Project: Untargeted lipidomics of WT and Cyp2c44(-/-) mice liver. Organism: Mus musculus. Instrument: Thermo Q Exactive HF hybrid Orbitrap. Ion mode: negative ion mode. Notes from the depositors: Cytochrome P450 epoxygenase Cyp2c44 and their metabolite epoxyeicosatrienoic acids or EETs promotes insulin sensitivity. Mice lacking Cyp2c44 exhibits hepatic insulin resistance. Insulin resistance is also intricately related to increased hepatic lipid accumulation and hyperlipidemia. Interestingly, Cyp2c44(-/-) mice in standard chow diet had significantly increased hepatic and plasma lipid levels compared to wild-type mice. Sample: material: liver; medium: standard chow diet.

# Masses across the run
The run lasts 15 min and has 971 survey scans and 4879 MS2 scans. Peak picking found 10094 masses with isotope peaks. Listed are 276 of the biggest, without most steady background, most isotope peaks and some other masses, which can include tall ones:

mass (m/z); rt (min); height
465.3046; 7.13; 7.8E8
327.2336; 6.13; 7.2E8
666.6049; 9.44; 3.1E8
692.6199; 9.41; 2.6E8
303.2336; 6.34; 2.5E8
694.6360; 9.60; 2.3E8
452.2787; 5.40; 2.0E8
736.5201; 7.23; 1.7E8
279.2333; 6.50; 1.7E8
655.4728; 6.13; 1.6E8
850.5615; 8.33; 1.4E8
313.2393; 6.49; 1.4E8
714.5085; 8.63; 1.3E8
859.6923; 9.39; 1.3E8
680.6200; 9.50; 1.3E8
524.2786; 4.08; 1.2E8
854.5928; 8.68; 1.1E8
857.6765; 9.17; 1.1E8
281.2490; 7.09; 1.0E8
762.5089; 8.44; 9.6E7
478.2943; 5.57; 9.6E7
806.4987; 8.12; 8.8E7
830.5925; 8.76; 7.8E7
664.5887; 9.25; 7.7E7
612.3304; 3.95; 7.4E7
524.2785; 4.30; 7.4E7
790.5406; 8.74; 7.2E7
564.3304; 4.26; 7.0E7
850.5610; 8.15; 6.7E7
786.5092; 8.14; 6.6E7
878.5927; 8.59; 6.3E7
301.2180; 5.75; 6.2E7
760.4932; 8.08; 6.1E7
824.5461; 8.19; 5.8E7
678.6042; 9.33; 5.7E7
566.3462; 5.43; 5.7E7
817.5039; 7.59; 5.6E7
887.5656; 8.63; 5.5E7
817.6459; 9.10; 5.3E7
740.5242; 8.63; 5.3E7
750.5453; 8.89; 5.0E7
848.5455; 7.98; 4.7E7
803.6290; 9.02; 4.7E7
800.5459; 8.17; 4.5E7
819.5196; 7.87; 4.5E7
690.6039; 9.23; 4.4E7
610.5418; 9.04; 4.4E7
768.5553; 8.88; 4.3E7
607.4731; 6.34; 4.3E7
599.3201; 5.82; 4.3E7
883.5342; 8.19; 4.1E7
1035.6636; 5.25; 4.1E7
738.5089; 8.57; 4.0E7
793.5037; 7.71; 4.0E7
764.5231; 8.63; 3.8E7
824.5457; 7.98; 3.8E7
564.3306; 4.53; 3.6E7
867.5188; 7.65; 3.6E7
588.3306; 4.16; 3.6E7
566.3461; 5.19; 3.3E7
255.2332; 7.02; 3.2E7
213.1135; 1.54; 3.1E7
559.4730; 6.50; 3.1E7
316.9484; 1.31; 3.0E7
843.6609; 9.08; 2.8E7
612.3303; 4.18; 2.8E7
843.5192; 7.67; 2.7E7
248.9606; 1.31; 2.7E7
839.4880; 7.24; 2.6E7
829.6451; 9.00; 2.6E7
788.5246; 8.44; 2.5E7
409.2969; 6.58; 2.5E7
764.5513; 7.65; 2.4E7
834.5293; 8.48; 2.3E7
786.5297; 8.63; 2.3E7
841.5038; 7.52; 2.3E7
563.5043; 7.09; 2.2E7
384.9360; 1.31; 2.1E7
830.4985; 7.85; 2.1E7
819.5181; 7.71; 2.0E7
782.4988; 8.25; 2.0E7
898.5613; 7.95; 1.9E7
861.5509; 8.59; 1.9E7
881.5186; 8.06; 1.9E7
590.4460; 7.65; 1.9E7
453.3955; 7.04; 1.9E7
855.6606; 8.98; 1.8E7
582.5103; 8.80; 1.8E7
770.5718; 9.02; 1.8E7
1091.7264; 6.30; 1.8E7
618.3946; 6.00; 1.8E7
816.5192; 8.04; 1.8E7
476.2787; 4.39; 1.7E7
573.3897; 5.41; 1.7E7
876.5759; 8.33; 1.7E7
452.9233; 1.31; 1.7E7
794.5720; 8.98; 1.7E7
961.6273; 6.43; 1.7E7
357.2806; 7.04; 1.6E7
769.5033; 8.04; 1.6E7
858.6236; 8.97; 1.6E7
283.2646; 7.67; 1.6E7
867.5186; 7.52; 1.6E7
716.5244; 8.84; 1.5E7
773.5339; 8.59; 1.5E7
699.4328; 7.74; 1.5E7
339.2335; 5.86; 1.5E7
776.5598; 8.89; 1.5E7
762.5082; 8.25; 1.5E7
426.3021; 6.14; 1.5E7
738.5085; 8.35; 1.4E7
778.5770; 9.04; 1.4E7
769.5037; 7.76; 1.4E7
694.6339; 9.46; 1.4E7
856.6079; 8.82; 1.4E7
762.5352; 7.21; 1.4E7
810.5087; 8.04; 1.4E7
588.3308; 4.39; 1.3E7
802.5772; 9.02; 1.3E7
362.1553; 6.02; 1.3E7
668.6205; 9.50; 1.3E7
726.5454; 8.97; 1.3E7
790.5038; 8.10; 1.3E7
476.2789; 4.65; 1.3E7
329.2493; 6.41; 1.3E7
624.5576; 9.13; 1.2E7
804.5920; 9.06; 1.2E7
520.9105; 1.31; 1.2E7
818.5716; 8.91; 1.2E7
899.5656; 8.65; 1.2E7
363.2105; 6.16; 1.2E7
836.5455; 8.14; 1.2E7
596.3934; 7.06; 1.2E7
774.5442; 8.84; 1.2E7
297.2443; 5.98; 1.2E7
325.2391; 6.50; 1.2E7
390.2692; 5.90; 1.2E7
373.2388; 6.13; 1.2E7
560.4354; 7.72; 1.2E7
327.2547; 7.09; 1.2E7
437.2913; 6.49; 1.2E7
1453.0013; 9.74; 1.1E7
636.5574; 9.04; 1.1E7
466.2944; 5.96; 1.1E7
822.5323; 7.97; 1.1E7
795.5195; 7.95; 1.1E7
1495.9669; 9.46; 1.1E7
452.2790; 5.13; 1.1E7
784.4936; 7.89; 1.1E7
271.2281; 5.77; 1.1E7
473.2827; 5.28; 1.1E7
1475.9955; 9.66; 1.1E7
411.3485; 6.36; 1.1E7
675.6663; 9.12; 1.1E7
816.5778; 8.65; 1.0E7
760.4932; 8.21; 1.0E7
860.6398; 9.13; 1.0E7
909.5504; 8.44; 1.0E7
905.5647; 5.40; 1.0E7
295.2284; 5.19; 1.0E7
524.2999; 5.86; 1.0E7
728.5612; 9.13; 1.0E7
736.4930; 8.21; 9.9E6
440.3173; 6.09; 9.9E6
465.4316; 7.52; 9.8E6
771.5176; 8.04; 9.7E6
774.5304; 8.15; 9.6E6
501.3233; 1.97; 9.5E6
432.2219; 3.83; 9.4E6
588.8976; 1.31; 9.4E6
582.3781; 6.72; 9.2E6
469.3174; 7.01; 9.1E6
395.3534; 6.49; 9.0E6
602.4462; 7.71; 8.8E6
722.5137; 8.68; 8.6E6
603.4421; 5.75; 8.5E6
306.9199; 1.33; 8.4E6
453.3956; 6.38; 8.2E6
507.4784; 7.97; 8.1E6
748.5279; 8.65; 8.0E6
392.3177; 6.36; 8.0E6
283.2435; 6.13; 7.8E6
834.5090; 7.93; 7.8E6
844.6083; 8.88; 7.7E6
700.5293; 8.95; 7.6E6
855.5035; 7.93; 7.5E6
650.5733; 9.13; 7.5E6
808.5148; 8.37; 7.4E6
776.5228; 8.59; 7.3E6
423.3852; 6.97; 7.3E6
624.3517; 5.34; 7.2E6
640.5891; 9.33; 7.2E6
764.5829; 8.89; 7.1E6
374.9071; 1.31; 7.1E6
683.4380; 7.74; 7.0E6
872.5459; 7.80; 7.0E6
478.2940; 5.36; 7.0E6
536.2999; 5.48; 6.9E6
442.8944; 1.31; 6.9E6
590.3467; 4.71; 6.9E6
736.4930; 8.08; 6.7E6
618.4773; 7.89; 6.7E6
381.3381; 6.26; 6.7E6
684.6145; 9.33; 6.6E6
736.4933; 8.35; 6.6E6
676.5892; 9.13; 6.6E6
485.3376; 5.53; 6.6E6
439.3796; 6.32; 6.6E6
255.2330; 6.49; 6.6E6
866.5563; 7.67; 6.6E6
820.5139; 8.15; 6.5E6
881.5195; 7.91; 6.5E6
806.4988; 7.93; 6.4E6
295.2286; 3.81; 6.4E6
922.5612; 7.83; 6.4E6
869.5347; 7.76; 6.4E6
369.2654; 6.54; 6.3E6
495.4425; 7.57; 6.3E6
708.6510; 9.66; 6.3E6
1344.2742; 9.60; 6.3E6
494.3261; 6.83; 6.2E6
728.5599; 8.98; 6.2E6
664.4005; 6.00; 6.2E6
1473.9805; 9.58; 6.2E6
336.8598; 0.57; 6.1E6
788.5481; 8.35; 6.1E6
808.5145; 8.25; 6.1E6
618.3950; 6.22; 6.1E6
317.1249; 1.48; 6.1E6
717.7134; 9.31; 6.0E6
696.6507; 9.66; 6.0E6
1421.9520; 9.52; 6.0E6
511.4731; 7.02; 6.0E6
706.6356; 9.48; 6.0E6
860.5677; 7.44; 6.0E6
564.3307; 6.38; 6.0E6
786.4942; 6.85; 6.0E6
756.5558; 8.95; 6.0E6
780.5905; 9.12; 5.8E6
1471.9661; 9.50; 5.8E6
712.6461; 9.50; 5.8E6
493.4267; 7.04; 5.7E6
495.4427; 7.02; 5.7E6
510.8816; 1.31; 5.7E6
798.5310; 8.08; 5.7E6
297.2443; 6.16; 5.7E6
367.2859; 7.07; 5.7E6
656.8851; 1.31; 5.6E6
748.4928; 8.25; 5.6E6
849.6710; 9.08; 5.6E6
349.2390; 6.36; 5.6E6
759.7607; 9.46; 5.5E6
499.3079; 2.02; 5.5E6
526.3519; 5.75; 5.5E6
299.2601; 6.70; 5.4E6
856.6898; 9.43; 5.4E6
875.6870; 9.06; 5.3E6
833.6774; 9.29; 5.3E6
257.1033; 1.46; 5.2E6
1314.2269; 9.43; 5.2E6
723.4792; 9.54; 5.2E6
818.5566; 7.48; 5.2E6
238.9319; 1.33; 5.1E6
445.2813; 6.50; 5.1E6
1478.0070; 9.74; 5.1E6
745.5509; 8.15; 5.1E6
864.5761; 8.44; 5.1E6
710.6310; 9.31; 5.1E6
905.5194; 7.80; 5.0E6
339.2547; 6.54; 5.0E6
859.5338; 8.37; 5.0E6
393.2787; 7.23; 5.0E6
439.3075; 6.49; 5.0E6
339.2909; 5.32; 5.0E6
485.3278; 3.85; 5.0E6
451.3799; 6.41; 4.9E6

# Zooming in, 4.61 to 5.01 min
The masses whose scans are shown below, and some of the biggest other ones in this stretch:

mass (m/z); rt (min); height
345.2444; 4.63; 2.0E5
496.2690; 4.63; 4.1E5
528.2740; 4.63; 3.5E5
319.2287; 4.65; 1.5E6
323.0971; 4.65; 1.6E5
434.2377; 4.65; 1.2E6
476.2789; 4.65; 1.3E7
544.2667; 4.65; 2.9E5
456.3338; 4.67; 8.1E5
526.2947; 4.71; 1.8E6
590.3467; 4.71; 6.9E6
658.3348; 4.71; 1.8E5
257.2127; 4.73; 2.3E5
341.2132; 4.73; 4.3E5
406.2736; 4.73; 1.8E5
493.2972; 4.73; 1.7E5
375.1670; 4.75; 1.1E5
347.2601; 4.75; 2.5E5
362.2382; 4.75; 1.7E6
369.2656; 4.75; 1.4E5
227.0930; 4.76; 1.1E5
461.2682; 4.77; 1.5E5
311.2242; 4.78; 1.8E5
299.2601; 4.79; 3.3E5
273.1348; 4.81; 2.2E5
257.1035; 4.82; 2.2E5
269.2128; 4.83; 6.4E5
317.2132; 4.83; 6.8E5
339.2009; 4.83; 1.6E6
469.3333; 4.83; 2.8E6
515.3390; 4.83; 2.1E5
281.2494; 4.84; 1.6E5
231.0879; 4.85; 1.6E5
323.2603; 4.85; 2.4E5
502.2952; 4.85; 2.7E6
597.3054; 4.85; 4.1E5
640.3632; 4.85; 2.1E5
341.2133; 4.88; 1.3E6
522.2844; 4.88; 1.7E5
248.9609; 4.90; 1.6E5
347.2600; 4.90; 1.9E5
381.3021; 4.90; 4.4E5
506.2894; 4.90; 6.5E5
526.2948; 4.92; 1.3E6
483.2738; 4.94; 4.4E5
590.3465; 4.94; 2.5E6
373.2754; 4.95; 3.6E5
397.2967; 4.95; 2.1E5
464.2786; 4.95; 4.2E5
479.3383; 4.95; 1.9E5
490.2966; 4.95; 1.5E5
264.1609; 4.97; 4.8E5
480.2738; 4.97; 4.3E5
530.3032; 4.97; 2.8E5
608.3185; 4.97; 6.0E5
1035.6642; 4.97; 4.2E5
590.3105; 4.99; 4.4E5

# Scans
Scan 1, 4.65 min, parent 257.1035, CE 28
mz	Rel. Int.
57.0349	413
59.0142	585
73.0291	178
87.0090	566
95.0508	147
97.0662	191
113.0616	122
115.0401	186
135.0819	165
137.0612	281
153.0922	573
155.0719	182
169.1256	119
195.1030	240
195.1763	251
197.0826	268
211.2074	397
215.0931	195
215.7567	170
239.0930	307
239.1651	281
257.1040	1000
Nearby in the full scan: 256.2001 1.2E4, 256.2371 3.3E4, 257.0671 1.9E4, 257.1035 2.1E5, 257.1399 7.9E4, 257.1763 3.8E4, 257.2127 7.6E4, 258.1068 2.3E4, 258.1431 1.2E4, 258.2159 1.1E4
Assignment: The ion is C12H17O6-. Confidence 0.99.
Fragment ions:
m/z 57.0349 C3H5O-
m/z 59.0142 C2H3O2-
m/z 73.0291 C3H5O2-
m/z 87.0090 C3H3O3-
m/z 95.0508 C6H7O-
m/z 97.0662 C6H9O-
m/z 113.0616 C6H9O2-
m/z 115.0401 C5H7O3-
m/z 135.0819 C9H11O-
m/z 137.0612 C8H9O2-
m/z 153.0922 C9H13O2-
m/z 155.0719 C8H11O3-
m/z 195.1030 C11H15O3- (CH2O3 lost)
m/z 197.0826 C10H13O4- (C2H4O2 lost)
m/z 215.0931 C10H15O5- (C2H2O lost)
m/z 239.0930 C12H15O5- (H2O lost)
m/z 257.1040 precursor

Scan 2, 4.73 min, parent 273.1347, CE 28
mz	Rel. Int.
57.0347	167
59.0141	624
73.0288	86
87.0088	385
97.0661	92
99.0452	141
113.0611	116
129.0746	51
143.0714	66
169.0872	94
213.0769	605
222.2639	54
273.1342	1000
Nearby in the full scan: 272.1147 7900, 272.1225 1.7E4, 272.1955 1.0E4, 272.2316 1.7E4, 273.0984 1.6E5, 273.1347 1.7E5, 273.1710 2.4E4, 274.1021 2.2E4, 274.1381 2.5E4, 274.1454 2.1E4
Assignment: The ion is C13H21O6-. Confidence 1.00.
Fragment ions:
m/z 57.0347 C3H5O-
m/z 59.0141 C2H3O2-
m/z 73.0288 C3H5O2-
m/z 87.0088 C3H3O3-
m/z 97.0661 C6H9O-
m/z 99.0452 C5H7O2-
m/z 113.0611 C6H9O2-
m/z 143.0714 C7H11O3-
m/z 169.0872 C9H13O3-
m/z 213.0769 C10H13O5- (C3H8O lost)
m/z 273.1342 precursor

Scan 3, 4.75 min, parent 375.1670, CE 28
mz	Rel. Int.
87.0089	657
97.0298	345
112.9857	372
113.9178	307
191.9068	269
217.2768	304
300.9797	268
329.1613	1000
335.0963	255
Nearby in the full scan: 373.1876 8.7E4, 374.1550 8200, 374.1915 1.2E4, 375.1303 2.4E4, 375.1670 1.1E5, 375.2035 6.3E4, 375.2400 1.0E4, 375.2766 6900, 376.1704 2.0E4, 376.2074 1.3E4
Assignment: Tentative composition C17H27O9-. Confidence 0.78.
Fragment ions:
m/z 87.0089 C3H3O3-
m/z 97.0298 C5H5O2-
m/z 329.1613 C16H25O7- (CH2O2 lost)

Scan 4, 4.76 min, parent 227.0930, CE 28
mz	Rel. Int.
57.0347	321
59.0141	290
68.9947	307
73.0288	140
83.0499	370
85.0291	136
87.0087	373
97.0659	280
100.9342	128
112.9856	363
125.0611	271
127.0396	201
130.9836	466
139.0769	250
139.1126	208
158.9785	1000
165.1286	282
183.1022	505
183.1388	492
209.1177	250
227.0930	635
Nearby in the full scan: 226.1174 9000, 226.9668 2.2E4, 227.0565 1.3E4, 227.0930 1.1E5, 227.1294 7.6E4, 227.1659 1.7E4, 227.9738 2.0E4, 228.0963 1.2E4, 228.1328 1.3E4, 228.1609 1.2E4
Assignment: Tentative composition C11H15O5-. Confidence 0.51. The spectrum may be mixed.
Fragment ions:
m/z 57.0347 C3H5O-
m/z 59.0141 C2H3O2-
m/z 73.0288 C3H5O2-
m/z 83.0499 C5H7O-
m/z 85.0291 C4H5O2-
m/z 87.0087 C3H3O3-
m/z 97.0659 C6H9O-
m/z 125.0611 C7H9O2-
m/z 127.0396 C6H7O3-
m/z 139.0769 C8H11O2- (C3H4O3 lost)
m/z 139.1126 C9H15O- (C2O4 lost)
m/z 183.1022 C10H15O3- (CO2 lost)
m/z 227.0930 precursor

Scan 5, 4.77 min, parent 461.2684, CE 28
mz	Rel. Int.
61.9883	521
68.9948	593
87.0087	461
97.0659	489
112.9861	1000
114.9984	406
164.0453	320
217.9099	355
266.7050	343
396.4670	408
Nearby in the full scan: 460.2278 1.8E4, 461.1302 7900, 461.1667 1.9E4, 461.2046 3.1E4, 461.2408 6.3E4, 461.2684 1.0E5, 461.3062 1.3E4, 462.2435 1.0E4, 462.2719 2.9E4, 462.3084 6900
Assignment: Tentative composition C23H42O7P-. This scan alone may not settle the call. Some main peaks are unassigned, so the spectrum may be mixed. The spectrum may be mixed.

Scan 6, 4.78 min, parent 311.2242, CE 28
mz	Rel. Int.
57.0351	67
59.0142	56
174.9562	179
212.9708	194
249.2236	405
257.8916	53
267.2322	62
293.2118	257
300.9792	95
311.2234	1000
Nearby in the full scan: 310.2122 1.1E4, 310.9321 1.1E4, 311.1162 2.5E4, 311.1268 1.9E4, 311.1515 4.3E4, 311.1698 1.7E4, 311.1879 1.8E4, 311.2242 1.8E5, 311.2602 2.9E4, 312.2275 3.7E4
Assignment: Likely the lipid FA 18:2;O2 (C18H32O4, [M-H]-). Confidence 0.72.
Fragment ions:
m/z 57.0351 C3H5O-
m/z 59.0142 C2H3O2-
m/z 249.2236 C17H29O- (CH2O3 lost)
m/z 293.2118 C18H29O3- (H2O lost)
m/z 311.2234 precursor

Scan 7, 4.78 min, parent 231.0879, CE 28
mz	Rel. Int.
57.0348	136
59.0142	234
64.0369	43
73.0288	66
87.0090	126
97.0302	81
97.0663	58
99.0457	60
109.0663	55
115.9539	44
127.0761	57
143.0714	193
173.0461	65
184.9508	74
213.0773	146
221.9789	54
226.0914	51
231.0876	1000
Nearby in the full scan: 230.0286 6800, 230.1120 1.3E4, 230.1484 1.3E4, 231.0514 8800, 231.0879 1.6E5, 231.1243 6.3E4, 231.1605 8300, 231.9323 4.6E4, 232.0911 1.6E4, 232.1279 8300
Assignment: The ion is C10H15O6-. Confidence 0.99.
Fragment ions:
m/z 57.0348 C3H5O-
m/z 59.0142 C2H3O2-
m/z 73.0288 C3H5O2-
m/z 87.0090 C3H3O3-
m/z 97.0302 C5H5O2-
m/z 97.0663 C6H9O-
m/z 99.0457 C5H7O2-
m/z 109.0663 C7H9O-
m/z 127.0761 C7H11O2-
m/z 143.0714 C7H11O3- (C3H4O3 lost)
m/z 173.0461 C7H9O5- (C3H6O lost)
m/z 213.0773 C10H13O5- (H2O lost)
m/z 231.0876 precursor

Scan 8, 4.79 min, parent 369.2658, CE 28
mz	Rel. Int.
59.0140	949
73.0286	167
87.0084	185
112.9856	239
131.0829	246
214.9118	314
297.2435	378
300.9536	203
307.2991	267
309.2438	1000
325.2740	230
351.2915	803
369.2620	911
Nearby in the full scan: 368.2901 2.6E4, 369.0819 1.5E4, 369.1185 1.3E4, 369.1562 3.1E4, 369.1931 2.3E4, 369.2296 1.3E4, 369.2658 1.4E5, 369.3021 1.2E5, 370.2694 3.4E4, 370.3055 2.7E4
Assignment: Tentative composition C21H37O5-. Another ion of the same compound would help confirm this. Confidence 0.89. The spectrum may be mixed.
Fragment ions:
m/z 59.0140 C2H3O2-
m/z 87.0084 C3H3O3-
m/z 297.2435 C18H33O3- (C3H4O2 lost)
m/z 309.2438 C19H33O3- (C2H4O2 lost)
m/z 369.2620 precursor

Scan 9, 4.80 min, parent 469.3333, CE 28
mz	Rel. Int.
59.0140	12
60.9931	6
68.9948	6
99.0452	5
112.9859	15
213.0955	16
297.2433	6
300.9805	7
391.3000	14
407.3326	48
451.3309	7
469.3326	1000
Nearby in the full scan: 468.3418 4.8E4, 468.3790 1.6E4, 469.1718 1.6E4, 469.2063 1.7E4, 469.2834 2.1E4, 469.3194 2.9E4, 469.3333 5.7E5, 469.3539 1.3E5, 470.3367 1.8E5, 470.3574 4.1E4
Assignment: C30H45O4-; most likely C30H46O4 as [M-H]-. No structure assigned. Confidence 0.98.
Fragment ions:
m/z 59.0140 C2H3O2-
m/z 60.9931 CHO3-
m/z 99.0452 C5H7O2-
m/z 297.2433 C18H33O3-
m/z 391.3000 C28H39O- (C2H6O3 lost)
m/z 407.3326 C29H43O- (CH2O3 lost)
m/z 469.3326 precursor
Chance of each structure for C30H46O4 [M-H]-:
11-Keto-beta-boswellic acid, CC1CCC2(C)CCC3(C)C(=CC(=O)C4C5(C)CCC(O)C(C)(C(=O)O)C5CCC43C)C2C1C 18%
Gypsogenin, CC1(C)CCC2(C(=O)O)CCC3(C)C(=CCC4C5(C)CCC(O)C(C)(C=O)C5CCC43C)C2C1 13%
CC1(C)CCC2(C)CCC3(C)C(=CC(=O)C4C5(C)CCC(O)C(C)(C(=O)O)C5CCC43C)C2C1 6%
something else 63%

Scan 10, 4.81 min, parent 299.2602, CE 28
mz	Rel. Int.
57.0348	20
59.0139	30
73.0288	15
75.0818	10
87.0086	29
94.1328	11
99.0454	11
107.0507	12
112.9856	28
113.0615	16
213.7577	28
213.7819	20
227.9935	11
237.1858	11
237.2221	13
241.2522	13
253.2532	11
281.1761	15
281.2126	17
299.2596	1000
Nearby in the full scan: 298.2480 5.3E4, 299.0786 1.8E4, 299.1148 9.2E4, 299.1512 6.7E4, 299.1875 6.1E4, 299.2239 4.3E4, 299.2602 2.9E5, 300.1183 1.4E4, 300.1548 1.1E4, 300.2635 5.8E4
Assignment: Tentative composition C18H35O3-. Confidence 0.70. The spectrum may be mixed.
Fragment ions:
m/z 57.0348 C3H5O-
m/z 59.0139 C2H3O2-
m/z 73.0288 C3H5O2-
m/z 75.0818 C4H11O-
m/z 87.0086 C3H3O3-
m/z 99.0454 C5H7O2-
m/z 107.0507 C7H7O-
m/z 113.0615 C6H9O2-
m/z 237.1858 C15H25O2-
m/z 237.2221 C16H29O- (C2H6O2 lost)
m/z 253.2532 C17H33O- (CH2O2 lost)
m/z 299.2596 precursor

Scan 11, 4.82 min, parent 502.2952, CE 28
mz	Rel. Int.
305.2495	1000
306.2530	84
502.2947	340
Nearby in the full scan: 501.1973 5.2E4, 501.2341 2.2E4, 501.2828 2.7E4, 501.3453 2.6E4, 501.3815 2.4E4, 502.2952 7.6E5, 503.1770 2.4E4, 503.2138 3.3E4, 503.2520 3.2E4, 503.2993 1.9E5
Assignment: Lipid: LPE 20:3 (C25H46NO7P, [M-H]-). Double-bond position and branching are not determined.
Fragment ions:
m/z 305.2495 C20H33O2-
m/z 502.2947 precursor

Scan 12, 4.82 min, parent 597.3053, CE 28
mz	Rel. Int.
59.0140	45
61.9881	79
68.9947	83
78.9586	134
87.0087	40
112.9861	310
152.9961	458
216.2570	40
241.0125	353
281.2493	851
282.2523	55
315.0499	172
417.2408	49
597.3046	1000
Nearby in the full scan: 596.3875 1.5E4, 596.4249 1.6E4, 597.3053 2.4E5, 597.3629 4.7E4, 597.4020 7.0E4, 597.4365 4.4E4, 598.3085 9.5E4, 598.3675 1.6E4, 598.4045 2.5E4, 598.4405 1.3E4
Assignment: Lipid: LPI 18:1 (C27H51O12P, [M-H]-).
Fragment ions:
m/z 59.0140 C2H3O2-
m/z 78.9586 O3P-
m/z 87.0087 C3H3O3-
m/z 152.9961 C3H6O5P-
m/z 241.0125 C6H10O8P-
m/z 281.2493 C18H33O2-
m/z 315.0499 C9H16O10P-
m/z 417.2408 C21H38O6P-
m/z 597.3046 precursor

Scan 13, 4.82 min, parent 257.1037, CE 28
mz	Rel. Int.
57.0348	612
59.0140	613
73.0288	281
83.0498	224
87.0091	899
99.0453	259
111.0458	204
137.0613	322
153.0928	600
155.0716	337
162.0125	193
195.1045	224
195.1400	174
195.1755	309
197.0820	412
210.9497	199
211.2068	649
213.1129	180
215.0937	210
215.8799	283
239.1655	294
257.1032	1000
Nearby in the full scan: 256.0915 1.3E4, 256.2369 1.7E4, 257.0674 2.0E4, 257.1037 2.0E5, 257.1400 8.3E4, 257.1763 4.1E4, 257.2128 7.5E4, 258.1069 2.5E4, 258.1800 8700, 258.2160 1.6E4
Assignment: The ion is C12H17O6-. Confidence 0.98.
Fragment ions:
m/z 57.0348 C3H5O-
m/z 59.0140 C2H3O2-
m/z 73.0288 C3H5O2-
m/z 83.0498 C5H7O-
m/z 87.0091 C3H3O3-
m/z 99.0453 C5H7O2-
m/z 111.0458 C6H7O2-
m/z 137.0613 C8H9O2-
m/z 153.0928 C9H13O2-
m/z 155.0716 C8H11O3-
m/z 197.0820 C10H13O4- (C2H4O2 lost)
m/z 213.1129 C11H17O4- (CO2 lost)
m/z 215.0937 C10H15O5- (C2H2O lost)
m/z 257.1032 precursor

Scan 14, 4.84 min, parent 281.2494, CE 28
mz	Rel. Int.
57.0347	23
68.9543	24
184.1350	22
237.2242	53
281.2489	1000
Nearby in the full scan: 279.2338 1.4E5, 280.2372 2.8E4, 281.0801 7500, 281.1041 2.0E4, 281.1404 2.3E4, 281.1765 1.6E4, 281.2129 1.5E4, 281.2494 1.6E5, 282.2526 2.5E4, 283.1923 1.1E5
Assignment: The ion is C18H33O2-.

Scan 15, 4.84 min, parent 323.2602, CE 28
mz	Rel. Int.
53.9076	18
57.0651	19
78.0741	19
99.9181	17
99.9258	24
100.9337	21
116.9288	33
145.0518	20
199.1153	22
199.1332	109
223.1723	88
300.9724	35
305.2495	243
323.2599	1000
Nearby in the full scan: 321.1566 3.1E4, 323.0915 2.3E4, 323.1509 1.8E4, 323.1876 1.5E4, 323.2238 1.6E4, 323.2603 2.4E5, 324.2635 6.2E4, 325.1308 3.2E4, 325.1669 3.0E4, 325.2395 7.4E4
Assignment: The ion is C20H35O3-. This scan alone may not settle the call.

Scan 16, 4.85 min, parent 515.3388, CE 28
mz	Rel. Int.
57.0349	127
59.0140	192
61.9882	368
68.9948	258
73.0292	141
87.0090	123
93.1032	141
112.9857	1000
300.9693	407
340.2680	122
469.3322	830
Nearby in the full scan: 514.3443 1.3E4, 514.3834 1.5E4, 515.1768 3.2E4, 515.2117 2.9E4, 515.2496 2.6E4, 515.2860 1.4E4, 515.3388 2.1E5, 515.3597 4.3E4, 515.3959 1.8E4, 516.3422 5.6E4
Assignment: Comes out with scan 9, and the two masses fit one molecule, C30H46O4, as [M-H]- there and [M+HCOO]- here. So this ion is probably C31H47O6-.

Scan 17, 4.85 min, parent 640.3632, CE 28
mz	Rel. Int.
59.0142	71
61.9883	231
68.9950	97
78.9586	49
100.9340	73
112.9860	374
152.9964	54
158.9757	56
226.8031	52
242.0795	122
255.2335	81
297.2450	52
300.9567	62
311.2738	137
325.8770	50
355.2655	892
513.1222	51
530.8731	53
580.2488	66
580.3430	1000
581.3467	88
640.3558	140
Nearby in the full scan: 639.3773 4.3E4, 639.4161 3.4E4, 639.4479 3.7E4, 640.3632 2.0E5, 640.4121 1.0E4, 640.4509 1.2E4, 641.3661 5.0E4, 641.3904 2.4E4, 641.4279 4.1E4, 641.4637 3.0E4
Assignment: Fragments are those of a lysophosphatidylcholine. Mass fits LPC 24:6, C32H54NO7P, as [M+HCOO]-. Double-bond position and branching are not determined.
Fragment ions:
m/z 59.0142 C2H3O2-
m/z 78.9586 O3P-
m/z 152.9964 C3H6O5P-
m/z 242.0795 C7H17NO6P-
m/z 255.2335 C16H31O2-
m/z 297.2450 C18H33O3-
m/z 311.2738 C23H35-
m/z 355.2655 C24H35O2-
m/z 580.3430 C31H51NO7P- (C2H4O2 lost)
m/z 640.3558 precursor

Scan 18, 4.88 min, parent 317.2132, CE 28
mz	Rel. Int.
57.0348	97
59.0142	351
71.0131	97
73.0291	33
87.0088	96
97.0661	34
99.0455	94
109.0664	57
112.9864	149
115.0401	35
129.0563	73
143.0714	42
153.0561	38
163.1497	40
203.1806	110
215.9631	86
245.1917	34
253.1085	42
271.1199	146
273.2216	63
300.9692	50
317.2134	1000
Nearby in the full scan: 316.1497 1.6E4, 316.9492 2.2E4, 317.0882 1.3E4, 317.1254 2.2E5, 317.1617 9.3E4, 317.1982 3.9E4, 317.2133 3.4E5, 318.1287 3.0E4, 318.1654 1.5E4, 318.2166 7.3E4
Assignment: A weak lead: FA 20:5;O, C20H30O3, [M-H]-. Confidence 0.56. The spectrum may be mixed.
Fragment ions:
m/z 57.0348 C3H5O-
m/z 59.0142 C2H3O2-
m/z 71.0131 C3H3O2-
m/z 73.0291 C3H5O2-
m/z 87.0088 C3H3O3-
m/z 97.0661 C6H9O-
m/z 99.0455 C5H7O2-
m/z 109.0664 C7H9O-
m/z 115.0401 C5H7O3-
m/z 129.0563 C6H9O3-
m/z 143.0714 C7H11O3-
m/z 153.0561 C8H9O3-
m/z 163.1497 C12H19-
m/z 203.1806 C15H23-
m/z 245.1917 C17H25O- (C3H4O2 lost)
m/z 317.2134 precursor

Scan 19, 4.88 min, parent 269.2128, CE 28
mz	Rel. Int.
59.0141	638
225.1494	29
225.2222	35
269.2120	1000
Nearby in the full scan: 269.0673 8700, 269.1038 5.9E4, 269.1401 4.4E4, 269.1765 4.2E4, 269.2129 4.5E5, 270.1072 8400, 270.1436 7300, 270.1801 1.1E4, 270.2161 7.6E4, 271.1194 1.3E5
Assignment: The ion is C16H29O3-. Confidence 0.99.
Fragment ions:
m/z 59.0141 C2H3O2-
m/z 225.1494 C13H21O3- (C3H8 lost)
m/z 225.2222 C15H29O- (CO2 lost)
m/z 269.2120 precursor

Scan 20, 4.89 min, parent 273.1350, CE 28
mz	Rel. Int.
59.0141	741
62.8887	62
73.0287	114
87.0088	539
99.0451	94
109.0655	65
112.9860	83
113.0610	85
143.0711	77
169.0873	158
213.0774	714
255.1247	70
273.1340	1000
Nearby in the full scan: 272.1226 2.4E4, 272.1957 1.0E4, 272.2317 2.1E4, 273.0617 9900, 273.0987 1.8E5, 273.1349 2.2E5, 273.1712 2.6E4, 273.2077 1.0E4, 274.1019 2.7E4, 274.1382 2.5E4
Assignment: The ion is C13H21O6-. Confidence 1.00.
Fragment ions:
m/z 59.0141 C2H3O2-
m/z 73.0287 C3H5O2-
m/z 87.0088 C3H3O3-
m/z 99.0451 C5H7O2-
m/z 109.0655 C7H9O-
m/z 113.0610 C6H9O2-
m/z 143.0711 C7H11O3-
m/z 169.0873 C9H13O3-
m/z 213.0774 C10H13O5- (C3H8O lost)
m/z 255.1247 C13H19O5- (H2O lost)
m/z 273.1340 precursor

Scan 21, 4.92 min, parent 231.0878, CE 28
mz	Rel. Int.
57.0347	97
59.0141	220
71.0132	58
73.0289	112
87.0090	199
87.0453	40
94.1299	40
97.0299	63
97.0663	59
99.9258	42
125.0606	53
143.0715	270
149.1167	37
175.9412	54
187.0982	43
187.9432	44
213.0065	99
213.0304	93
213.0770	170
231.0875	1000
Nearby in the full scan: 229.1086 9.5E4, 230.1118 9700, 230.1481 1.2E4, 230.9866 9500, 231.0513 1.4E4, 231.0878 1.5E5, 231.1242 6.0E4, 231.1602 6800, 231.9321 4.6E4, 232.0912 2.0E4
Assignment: The ion is C10H15O6-. Confidence 1.00.
Fragment ions:
m/z 57.0347 C3H5O-
m/z 59.0141 C2H3O2-
m/z 71.0132 C3H3O2-
m/z 73.0289 C3H5O2-
m/z 87.0090 C3H3O3-
m/z 87.0453 C4H7O2-
m/z 97.0299 C5H5O2-
m/z 97.0663 C6H9O-
m/z 125.0606 C7H9O2-
m/z 143.0715 C7H11O3- (C3H4O3 lost)
m/z 187.0982 C9H15O4- (CO2 lost)
m/z 213.0770 C10H13O5- (H2O lost)
m/z 231.0875 precursor

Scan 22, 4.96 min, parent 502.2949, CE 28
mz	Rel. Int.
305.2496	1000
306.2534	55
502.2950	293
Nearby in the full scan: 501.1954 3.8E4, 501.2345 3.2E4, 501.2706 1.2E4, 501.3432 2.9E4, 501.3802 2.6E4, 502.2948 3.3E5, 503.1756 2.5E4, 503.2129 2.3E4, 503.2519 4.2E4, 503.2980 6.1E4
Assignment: Lipid: LPE 20:3 (C25H46NO7P, [M-H]-).
Fragment ions:
m/z 305.2496 C20H33O2-
m/z 502.2950 precursor

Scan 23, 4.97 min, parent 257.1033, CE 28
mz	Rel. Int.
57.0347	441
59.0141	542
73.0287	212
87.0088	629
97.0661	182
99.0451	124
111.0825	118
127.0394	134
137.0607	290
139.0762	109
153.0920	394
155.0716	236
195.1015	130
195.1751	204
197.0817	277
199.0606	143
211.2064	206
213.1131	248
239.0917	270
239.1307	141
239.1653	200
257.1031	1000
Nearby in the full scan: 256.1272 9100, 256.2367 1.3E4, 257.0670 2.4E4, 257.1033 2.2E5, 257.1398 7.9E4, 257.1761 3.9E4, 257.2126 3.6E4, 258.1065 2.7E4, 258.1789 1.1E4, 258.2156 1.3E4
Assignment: The ion is C12H17O6-. Confidence 0.99.
Fragment ions:
m/z 57.0347 C3H5O-
m/z 59.0141 C2H3O2-
m/z 73.0287 C3H5O2-
m/z 87.0088 C3H3O3-
m/z 97.0661 C6H9O-
m/z 99.0451 C5H7O2-
m/z 111.0825 C7H11O-
m/z 127.0394 C6H7O3-
m/z 137.0607 C8H9O2-
m/z 139.0762 C8H11O2-
m/z 153.0920 C9H13O2-
m/z 155.0716 C8H11O3-
m/z 197.0817 C10H13O4- (C2H4O2 lost)
m/z 199.0606 C9H11O5- (C3H6O lost)
m/z 213.1131 C11H17O4- (CO2 lost)
m/z 257.1031 precursor

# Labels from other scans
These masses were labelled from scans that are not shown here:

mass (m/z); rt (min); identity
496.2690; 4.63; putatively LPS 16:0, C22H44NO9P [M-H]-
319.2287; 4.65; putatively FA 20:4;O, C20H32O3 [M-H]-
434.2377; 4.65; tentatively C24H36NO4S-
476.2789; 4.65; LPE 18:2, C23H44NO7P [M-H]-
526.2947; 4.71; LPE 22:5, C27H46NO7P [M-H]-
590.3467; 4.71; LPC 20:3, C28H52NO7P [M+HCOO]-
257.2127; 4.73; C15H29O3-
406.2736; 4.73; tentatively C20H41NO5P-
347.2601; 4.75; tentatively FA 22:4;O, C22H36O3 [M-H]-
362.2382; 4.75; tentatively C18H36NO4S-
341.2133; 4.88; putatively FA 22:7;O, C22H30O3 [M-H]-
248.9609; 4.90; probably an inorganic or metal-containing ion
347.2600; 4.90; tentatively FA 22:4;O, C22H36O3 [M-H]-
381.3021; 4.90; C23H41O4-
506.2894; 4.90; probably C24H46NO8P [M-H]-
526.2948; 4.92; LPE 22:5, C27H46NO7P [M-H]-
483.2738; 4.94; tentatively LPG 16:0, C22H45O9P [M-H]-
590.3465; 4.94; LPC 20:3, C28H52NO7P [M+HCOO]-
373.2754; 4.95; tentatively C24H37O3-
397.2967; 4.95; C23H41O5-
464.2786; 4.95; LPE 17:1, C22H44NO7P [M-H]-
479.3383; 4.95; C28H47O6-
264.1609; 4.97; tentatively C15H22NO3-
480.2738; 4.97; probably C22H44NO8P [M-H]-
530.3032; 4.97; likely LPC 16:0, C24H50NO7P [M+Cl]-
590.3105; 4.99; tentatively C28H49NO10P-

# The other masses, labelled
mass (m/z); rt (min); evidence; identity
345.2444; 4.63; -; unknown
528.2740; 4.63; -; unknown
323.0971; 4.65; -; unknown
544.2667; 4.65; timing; probably [M-H+HCOONa]- of the molecule that gives 476.2789 (LPE 18:2)
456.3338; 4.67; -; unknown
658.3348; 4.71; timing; probably [M+HCOO+HCOONa]- of the molecule that gives 590.3467 (LPC 20:3)
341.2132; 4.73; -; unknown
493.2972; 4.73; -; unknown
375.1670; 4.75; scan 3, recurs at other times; tentatively C17H27O9- (perhaps background, or a peak's tail)
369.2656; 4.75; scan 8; tentatively C21H37O5- (the spectrum may be mixed)
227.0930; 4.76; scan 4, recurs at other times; tentatively C11H15O5- (the spectrum may be mixed) (perhaps background, or a peak's tail)
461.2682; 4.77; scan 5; tentatively C23H42O7P- (the spectrum may be mixed)
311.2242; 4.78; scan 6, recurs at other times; likely FA 18:2;O2, C18H32O4 [M-H]- (perhaps background, or a peak's tail)
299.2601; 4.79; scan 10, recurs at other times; tentatively C18H35O3- (the spectrum may be mixed) (perhaps background, or a peak's tail)
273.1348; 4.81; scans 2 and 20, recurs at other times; C13H21O6- (perhaps background, or a peak's tail)
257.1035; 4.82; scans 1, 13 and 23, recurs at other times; C12H17O6- (perhaps background, or a peak's tail)
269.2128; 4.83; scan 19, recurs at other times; C16H29O3- (perhaps background, or a peak's tail)
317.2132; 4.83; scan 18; tentatively FA 20:5;O, C20H30O3 [M-H]- (the spectrum may be mixed)
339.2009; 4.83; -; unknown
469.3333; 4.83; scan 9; probably C30H46O4 [M-H]-
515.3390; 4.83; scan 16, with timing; probably [M+HCOO]- of the molecule that gives 469.3333 (C30H46O4)
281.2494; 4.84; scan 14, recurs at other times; probably C18H33O2- (perhaps background, or a peak's tail)
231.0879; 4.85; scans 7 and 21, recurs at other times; C10H15O6- (perhaps background, or a peak's tail)
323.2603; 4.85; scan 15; probably C20H35O3-
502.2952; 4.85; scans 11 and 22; LPE 20:3, C25H46NO7P [M-H]-
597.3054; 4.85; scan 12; LPI 18:1, C27H51O12P [M-H]-
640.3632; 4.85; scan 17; LPC 24:6, C32H54NO7P [M+HCOO]-
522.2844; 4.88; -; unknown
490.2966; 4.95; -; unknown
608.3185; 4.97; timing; probably [M+CF3COO]- of the molecule that gives 530.3032 (likely LPC 16:0)
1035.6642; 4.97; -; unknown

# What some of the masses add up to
- At 4.65 min, 2 masses probably come from one molecule, LPE 18:2 (C23H44NO7P): 476.2789 [M-H]- and 544.2667 [M-H+HCOONa]-.
- At 4.71 min, 2 masses probably come from one molecule, LPC 20:3 (C28H52NO7P): 590.3467 [M+HCOO]- and 658.3348 [M+HCOO+HCOONa]-.
- At 4.83 min, 2 masses probably come from one molecule, C30H46O4: 469.3333 [M-H]- and 515.3390 [M+HCOO]-.
- At 4.97 min, 2 masses probably come from one molecule, likely LPC 16:0 (C24H50NO7P): 530.3032 [M+Cl]- and 608.3185 [M+CF3COO]-.